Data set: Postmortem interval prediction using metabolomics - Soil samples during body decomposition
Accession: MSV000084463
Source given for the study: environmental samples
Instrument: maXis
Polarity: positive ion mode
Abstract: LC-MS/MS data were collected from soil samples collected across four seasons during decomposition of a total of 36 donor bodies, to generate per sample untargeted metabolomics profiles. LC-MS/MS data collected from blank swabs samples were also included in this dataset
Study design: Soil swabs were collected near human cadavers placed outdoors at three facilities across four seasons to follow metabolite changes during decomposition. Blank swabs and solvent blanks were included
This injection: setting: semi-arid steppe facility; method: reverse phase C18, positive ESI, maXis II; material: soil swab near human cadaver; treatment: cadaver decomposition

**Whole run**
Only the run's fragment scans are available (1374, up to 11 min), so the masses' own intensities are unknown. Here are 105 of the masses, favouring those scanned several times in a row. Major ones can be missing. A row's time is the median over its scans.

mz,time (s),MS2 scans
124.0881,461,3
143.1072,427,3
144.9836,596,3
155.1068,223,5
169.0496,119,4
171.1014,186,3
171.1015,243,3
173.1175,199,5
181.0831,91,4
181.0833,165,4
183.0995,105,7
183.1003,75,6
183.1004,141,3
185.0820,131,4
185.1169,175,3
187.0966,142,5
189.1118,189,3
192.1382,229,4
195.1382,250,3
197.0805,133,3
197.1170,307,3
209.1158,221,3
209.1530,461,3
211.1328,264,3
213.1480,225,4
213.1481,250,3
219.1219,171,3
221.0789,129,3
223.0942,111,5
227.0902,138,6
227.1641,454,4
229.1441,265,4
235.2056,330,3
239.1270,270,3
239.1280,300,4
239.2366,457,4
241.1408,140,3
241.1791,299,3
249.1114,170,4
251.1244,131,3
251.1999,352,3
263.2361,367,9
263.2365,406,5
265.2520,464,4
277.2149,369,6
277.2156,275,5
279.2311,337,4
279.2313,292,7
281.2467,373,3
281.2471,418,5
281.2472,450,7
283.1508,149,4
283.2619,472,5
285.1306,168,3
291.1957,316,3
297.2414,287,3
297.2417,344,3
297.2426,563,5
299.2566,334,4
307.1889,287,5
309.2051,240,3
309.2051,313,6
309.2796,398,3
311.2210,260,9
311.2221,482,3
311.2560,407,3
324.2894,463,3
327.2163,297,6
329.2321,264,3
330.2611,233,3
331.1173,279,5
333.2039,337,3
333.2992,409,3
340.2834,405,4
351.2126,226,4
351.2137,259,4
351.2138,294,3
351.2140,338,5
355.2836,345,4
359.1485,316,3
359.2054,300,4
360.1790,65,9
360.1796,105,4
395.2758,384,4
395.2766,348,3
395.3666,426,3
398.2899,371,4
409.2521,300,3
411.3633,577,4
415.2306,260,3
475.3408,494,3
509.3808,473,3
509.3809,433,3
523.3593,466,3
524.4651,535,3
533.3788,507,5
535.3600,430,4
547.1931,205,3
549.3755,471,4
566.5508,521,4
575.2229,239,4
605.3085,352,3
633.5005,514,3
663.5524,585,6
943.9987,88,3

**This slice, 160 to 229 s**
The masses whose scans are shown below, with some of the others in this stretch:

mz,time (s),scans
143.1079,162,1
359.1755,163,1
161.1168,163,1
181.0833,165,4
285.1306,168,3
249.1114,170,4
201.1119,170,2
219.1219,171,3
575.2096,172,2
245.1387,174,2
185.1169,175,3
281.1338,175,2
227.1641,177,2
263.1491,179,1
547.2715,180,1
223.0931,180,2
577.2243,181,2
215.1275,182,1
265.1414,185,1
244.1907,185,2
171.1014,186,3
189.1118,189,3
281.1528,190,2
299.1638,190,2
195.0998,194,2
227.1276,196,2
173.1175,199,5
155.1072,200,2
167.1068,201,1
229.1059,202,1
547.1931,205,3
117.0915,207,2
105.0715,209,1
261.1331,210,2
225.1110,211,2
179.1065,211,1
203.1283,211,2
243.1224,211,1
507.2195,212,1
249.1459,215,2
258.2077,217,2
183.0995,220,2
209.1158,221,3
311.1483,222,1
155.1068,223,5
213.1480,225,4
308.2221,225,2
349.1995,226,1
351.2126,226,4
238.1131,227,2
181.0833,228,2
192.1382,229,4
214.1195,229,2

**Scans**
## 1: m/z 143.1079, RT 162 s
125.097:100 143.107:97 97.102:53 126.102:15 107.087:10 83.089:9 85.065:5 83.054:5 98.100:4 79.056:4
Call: C8H15O2+; most likely C8H14O2 as [M+H]+. No structure assigned. Estimated probability 0.98.
Peaks: 85.065 C5H9O+ (C3H6O lost) | 97.102 C7H13+ (CH2O2 lost) | 107.087 C8H11+ (2 H2O lost) | 125.097 C8H13O+ (H2O lost) | 143.107 precursor
Possible structures for C8H14O2 [M+H]+ (probability): CCCC1CCCC(=O)O1 0.21 | gamma-Octanolactone, CCCCC1CCC(=O)O1 0.12 | not listed 0.67

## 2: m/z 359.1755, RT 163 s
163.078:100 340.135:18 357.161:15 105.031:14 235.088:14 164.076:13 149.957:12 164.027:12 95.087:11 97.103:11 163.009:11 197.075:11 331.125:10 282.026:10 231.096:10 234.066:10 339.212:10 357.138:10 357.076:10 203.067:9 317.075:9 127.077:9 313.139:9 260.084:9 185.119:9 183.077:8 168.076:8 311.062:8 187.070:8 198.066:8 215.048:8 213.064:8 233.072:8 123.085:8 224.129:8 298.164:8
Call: Small ions: 127.077 C7H11O2+, 95.087 C7H11+.

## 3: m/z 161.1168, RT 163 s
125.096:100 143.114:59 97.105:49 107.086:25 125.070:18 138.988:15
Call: Ion formula C8H17O3+; adduct and structure open. This ion alone may not settle the call.

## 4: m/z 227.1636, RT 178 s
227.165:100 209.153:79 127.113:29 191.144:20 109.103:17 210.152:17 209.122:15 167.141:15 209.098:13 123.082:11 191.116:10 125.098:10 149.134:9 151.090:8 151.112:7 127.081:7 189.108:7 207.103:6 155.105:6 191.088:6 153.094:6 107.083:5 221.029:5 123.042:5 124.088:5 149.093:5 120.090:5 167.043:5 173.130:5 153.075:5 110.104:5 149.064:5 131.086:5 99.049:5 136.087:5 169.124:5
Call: Ion formula C13H23O3+; adduct and structure open. Estimated probability 0.98.
Peaks: 109.103 C8H13+ (C5H10O3 lost) | 123.082 C8H11O+ (C5H12O2 lost) | 125.098 C8H13O+ (C5H10O2 lost) | 127.113 C8H15O+ (C5H8O2 lost) | 131.086 C10H11+ | 149.134 C11H17+ (C2H6O3 lost) | 151.112 C10H15O+ (C3H8O2 lost) | 155.105 C9H15O2+ (C4H8O lost) | 169.124 C10H17O2+ (C3H6O lost) | 191.144 C13H19O+ (2 H2O lost) | 209.153 C13H21O2+ (H2O lost) | 227.165 precursor

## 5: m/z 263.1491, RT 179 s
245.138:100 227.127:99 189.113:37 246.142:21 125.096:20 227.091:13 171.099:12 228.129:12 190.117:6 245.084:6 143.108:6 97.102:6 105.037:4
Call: Tentatively the lipid MG 9:1;O2 (C12H22O6, [M+H]+). Estimated probability 0.50.
Peaks: 97.102 C7H13+ (C5H10O6 lost) | 125.096 C8H13O+ (C4H10O5 lost) | 143.108 C8H15O2+ (C4H8O4 lost) | 189.113 C9H17O4+ (C3H6O2 lost) | 227.127 C12H19O4+ (2 H2O lost) | 245.138 C12H21O5+ (H2O lost)

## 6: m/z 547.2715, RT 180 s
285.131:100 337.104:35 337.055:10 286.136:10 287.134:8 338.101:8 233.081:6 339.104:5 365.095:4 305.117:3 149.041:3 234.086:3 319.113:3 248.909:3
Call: Elutes with scan 5, and together they fit one molecule, C12H22O6, as [M+H]+ there and [2M+Na]+ here. So this ion is probably C24H44NaO12+.

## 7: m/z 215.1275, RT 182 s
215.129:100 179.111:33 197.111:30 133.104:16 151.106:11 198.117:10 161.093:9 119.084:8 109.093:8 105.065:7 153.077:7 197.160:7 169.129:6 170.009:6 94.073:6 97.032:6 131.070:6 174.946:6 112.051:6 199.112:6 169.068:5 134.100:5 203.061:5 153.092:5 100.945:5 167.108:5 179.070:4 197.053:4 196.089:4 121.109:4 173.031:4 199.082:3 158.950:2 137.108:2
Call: Tentative composition C11H19O4+. This ion alone may not settle the call. Much of the strong signal is not assigned to this ion.

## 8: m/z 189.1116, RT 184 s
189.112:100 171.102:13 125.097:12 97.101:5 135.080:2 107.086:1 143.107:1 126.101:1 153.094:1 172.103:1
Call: Neutral formula C9H16O4 ([M+H]+); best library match Azelaic acid, SMILES O=C(O)CCCCCCCC(=O)O. Lipid shorthand: FA 9:1;O2. A positional isomer or stereoisomer could give the same spectrum.
Peaks: 97.101 C7H13+ (C2H4O4 lost) | 107.086 C8H11+ | 125.097 C8H13O+ (CH2O2 + H2O lost) | 135.080 C9H11O+ (3 H2O lost) | 143.107 C8H15O2+ (CH2O2 lost) | 171.102 C9H15O3+ (H2O lost) | 189.112 precursor

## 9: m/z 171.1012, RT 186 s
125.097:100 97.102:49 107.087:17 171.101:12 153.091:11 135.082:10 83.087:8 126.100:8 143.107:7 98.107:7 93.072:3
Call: Elutes with scan 8, and the two masses fit one molecule, C9H16O4, as [M+H]+ there and [M+H-H2O]+ here. The ion is then C9H15O3+.
Peaks: 83.087 C6H11+ (C3H4O3 lost) | 97.102 C7H13+ (C2H2O3 lost) | 107.087 C8H11+ (CH2O2 + H2O lost) | 125.097 C8H13O+ (CH2O2 lost) | 143.107 C8H15O2+ (CO lost) | 153.091 C9H13O2+ (H2O lost) | 171.101 precursor

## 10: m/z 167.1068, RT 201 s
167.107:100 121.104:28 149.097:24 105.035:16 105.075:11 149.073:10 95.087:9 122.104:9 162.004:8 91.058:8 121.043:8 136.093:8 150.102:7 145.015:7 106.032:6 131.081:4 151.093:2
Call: C10H15O2+; most likely C10H14O2 as [M+H]+. No structure assigned.

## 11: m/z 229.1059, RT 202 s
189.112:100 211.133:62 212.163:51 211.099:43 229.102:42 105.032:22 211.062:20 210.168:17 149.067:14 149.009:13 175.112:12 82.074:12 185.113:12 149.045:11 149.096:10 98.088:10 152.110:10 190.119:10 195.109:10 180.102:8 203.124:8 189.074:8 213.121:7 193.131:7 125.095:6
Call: Tentative composition C11H17O5+. This ion alone may not settle the call.

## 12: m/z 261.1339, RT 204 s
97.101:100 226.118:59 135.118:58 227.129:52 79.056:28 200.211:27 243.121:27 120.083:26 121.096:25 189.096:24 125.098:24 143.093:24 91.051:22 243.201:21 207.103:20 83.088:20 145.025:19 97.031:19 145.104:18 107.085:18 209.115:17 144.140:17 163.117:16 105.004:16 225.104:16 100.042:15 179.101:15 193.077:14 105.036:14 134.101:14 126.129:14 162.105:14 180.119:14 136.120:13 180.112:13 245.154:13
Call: Losses from the precursor: 3 H2O to 207.103. Small ions: 135.118 C10H15+, 126.129 C8H16N+, 97.101 C7H13+.

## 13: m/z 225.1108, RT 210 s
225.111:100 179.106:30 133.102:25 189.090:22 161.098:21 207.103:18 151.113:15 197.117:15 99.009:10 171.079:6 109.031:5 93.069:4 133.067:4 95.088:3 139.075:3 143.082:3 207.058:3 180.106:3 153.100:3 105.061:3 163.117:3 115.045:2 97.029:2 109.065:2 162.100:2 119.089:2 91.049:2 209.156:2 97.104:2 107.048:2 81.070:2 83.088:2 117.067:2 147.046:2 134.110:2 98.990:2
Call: Ion formula C12H17O4+; adduct and structure open. Estimated probability 0.99.
Peaks: 81.070 C6H9+ (C6H8O4 lost) | 93.069 C7H9+ (C5H8O4 lost) | 97.029 C5H5O2+ (C7H12O2 lost) | 99.009 C4H3O3+ (C8H14O lost) | 107.048 C7H7O+ (C5H10O3 lost) | 109.065 C7H9O+ (C5H8O3 lost) | 133.102 C10H13+ (C2H4O4 lost) | 139.075 C8H11O2+ (C4H6O2 lost) | 151.113 C10H15O+ (C2H2O3 lost) | 171.079 C12H11O+ (3 H2O lost) | 179.106 C11H15O2+ (CH2O2 lost) | 189.090 C12H13O2+ (2 H2O lost) | 197.117 C11H17O3+ (CO lost) | 207.103 C12H15O3+ (H2O lost) | 225.111 precursor

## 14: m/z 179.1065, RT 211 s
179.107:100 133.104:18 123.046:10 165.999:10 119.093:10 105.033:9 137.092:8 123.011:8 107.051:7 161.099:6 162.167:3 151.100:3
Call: C11H15O2+; most likely C11H14O2 as [M+H]+. No structure assigned.

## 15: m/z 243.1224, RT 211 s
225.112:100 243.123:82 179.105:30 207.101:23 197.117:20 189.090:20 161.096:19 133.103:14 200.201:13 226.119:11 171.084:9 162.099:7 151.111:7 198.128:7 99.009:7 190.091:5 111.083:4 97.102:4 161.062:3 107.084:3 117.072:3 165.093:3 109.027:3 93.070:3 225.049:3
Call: Tentatively the lipid FA 12:3;O3 (C12H18O5, [M+H]+). Estimated probability 0.56.
Peaks: 99.009 C4H3O3+ (C8H16O2 lost) | 151.111 C10H15O+ (C2H4O4 lost) | 161.096 C11H13O+ | 179.105 C11H15O2+ (CH2O2 + H2O lost) | 189.090 C12H13O2+ (3 H2O lost) | 197.117 C11H17O3+ (CH2O2 lost) | 207.101 C12H15O3+ (2 H2O lost) | 225.112 C12H17O4+ (H2O lost) | 243.123 precursor

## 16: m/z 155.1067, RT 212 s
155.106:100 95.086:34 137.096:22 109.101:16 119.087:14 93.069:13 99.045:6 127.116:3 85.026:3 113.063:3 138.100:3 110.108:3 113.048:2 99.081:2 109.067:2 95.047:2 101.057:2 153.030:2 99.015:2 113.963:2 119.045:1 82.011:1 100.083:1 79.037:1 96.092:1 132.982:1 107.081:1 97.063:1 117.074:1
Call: C9H15O2+; most likely C9H14O2 as [M+H]+. No structure assigned. Estimated probability 0.89.
Peaks: 93.069 C7H9+ (C2H6O2 lost) | 95.047 C6H7O+ (C3H8O lost) | 95.086 C7H11+ (C2H4O2 lost) | 99.045 C5H7O2+ (C4H8 lost) | 99.081 C6H11O+ (C3H4O lost) | 109.101 C8H13+ (CH2O2 lost) | 119.087 C9H11+ (2 H2O lost) | 137.096 C9H13O+ (H2O lost) | 155.106 precursor
Possible structures for C9H14O2 [M+H]+ (probability): 5-pent-1-enyloxolan-2-one, CCCC=CC1CCC(=O)O1 0.14 | 5-(3-methylbut-1-enyl)oxolan-2-one, CC(C)C=CC1CCC(=O)O1 0.04 | not listed 0.82

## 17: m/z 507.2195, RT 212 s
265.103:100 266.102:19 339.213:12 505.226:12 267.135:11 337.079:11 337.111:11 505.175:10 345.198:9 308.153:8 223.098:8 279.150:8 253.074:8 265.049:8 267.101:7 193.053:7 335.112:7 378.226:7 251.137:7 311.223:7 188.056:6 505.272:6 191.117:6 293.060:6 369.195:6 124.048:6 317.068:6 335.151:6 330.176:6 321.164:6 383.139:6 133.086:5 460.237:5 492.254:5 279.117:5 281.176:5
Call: Appears at about the same time as scan 15, and the two masses fit one molecule, C12H18O5, as [M+H]+ there and [2M+Na]+ here. Tentatively the lipid FA 12:3;O3 (C12H18O5, [2M+Na]+). This ion alone may not settle the call. Estimated probability 0.53.
Peaks: 133.086 C6H13O3+ | 223.098 C12H15O4+ | 281.176 C16H25O4+ | 293.060 C12H14NaO7+ | 311.223 C18H31O4+ (C6H5NaO6 lost) | 321.164 C16H26NaO5+ (C8H10O5 lost) | 335.151 C18H23O6+ (C6H13NaO4 lost)

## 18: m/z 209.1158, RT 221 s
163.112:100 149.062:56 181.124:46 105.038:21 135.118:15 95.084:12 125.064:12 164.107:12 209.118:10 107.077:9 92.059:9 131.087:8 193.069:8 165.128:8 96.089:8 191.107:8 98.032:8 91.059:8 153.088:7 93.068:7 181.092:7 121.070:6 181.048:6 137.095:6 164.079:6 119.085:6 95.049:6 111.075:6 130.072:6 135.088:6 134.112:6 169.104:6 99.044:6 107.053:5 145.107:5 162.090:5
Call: Ion formula C12H17O3+; adduct and structure open. Estimated probability 0.92.
Peaks: 95.049 C6H7O+ (C6H10O2 lost) | 95.084 C7H11+ (C5H6O3 lost) | 99.044 C5H7O2+ (C7H10O lost) | 119.085 C9H11+ (C3H6O3 lost) | 131.087 C10H11+ (C2H6O3 lost) | 135.118 C10H15+ (C2H2O3 lost) | 137.095 C9H13O+ (C3H4O2 lost) | 163.112 C11H15O+ (CH2O2 lost) | 165.128 C11H17O+ (CO2 lost) | 181.124 C11H17O2+ (CO lost) | 191.107 C12H15O2+ (H2O lost) | 209.118 precursor

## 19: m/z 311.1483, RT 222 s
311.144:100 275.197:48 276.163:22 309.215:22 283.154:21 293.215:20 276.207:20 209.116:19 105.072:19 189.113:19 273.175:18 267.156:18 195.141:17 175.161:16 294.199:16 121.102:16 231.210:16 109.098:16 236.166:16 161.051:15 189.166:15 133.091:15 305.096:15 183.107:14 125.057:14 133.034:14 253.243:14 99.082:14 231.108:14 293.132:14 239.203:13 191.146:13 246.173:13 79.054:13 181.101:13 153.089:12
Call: Losses from the precursor: CO to 283.154. Small ions: 121.102 C9H13+.

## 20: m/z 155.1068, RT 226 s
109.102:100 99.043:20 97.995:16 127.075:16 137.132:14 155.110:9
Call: C9H15O2+; most likely C9H14O2 as [M+H]+. No structure assigned. Estimated probability 0.83.
Peaks: 99.043 C5H7O2+ (C4H8 lost) | 109.102 C8H13+ (CH2O2 lost) | 127.075 C7H11O2+ (C2H4 lost)

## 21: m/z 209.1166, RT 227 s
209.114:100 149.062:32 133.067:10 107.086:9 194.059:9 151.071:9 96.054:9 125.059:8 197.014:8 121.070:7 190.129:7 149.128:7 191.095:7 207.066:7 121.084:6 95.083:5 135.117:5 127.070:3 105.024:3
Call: Losses from the precursor: C2H2O3 to 135.117. Small ions: 135.117 C10H15+, 121.084 C5H13O3+, 107.086 C8H11+.

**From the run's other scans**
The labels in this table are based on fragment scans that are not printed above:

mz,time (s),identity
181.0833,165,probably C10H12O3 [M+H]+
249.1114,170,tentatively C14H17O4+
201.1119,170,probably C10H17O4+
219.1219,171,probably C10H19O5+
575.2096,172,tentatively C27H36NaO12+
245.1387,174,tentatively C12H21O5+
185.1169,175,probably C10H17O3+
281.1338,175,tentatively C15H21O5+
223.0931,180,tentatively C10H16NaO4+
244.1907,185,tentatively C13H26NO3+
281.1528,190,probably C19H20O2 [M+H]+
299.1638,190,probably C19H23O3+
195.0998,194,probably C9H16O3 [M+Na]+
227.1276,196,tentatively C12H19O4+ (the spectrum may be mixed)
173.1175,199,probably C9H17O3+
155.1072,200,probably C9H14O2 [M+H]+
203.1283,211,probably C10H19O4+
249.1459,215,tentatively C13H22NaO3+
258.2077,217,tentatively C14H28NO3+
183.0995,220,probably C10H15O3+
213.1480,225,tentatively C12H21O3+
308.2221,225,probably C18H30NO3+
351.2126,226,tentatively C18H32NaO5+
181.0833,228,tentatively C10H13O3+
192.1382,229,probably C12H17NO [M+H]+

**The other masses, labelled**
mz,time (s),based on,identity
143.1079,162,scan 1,probably C8H14O2 [M+H]+
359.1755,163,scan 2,unlabelled
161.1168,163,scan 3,probably C8H17O3+
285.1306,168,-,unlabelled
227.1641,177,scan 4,C13H23O3+
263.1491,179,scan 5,"tentatively MG 9:1;O2, C12H22O6 [M+H]+"
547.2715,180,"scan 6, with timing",probably [2M+Na]+ of the molecule that gives 263.1491 (tentatively MG 9:1;O2)
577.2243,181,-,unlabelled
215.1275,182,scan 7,tentatively C11H19O4+ (the spectrum may be mixed)
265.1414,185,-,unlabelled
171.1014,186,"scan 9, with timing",probably [M+H-H2O]+ of the molecule that gives 189.1118 (putatively Azelaic acid)
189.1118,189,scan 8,"putatively Azelaic acid, C9H16O4 [M+H]+"
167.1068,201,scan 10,probably C10H14O2 [M+H]+
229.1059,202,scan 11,tentatively C11H17O5+
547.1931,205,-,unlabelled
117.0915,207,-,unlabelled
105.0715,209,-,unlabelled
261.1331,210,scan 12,unlabelled
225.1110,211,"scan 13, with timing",probably [M+H-H2O]+ of the molecule that gives 243.1224 (tentatively FA 12:3;O3)
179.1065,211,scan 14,probably C11H14O2 [M+H]+
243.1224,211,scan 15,"tentatively FA 12:3;O3, C12H18O5 [M+H]+"
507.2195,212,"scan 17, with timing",probably [2M+Na]+ of the molecule that gives 243.1224 (tentatively FA 12:3;O3)
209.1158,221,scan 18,C12H17O3+
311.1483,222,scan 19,unlabelled
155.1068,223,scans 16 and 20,probably C9H14O2 [M+H]+
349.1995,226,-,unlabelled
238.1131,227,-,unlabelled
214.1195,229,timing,probably [M+Na]+ of the molecule that gives 192.1382 (C12H17NO)

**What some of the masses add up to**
- At 179 s, 2 masses probably come from one molecule, tentatively MG 9:1;O2 (C12H22O6): 263.1491 [M+H]+ and 547.2715 [2M+Na]+.
- At 189 s, 2 masses probably come from one molecule, putatively Azelaic acid (C9H16O4): 189.1118 [M+H]+ and 171.1014 [M+H-H2O]+.
- At 211 s, 3 masses probably come from one molecule, tentatively FA 12:3;O3 (C12H18O5): 243.1224 [M+H]+, 225.1110 [M+H-H2O]+ and 507.2195 [2M+Na]+.
- At 229 s, 2 masses probably come from one molecule, C12H17NO: 192.1382 [M+H]+ and 214.1195 [M+Na]+.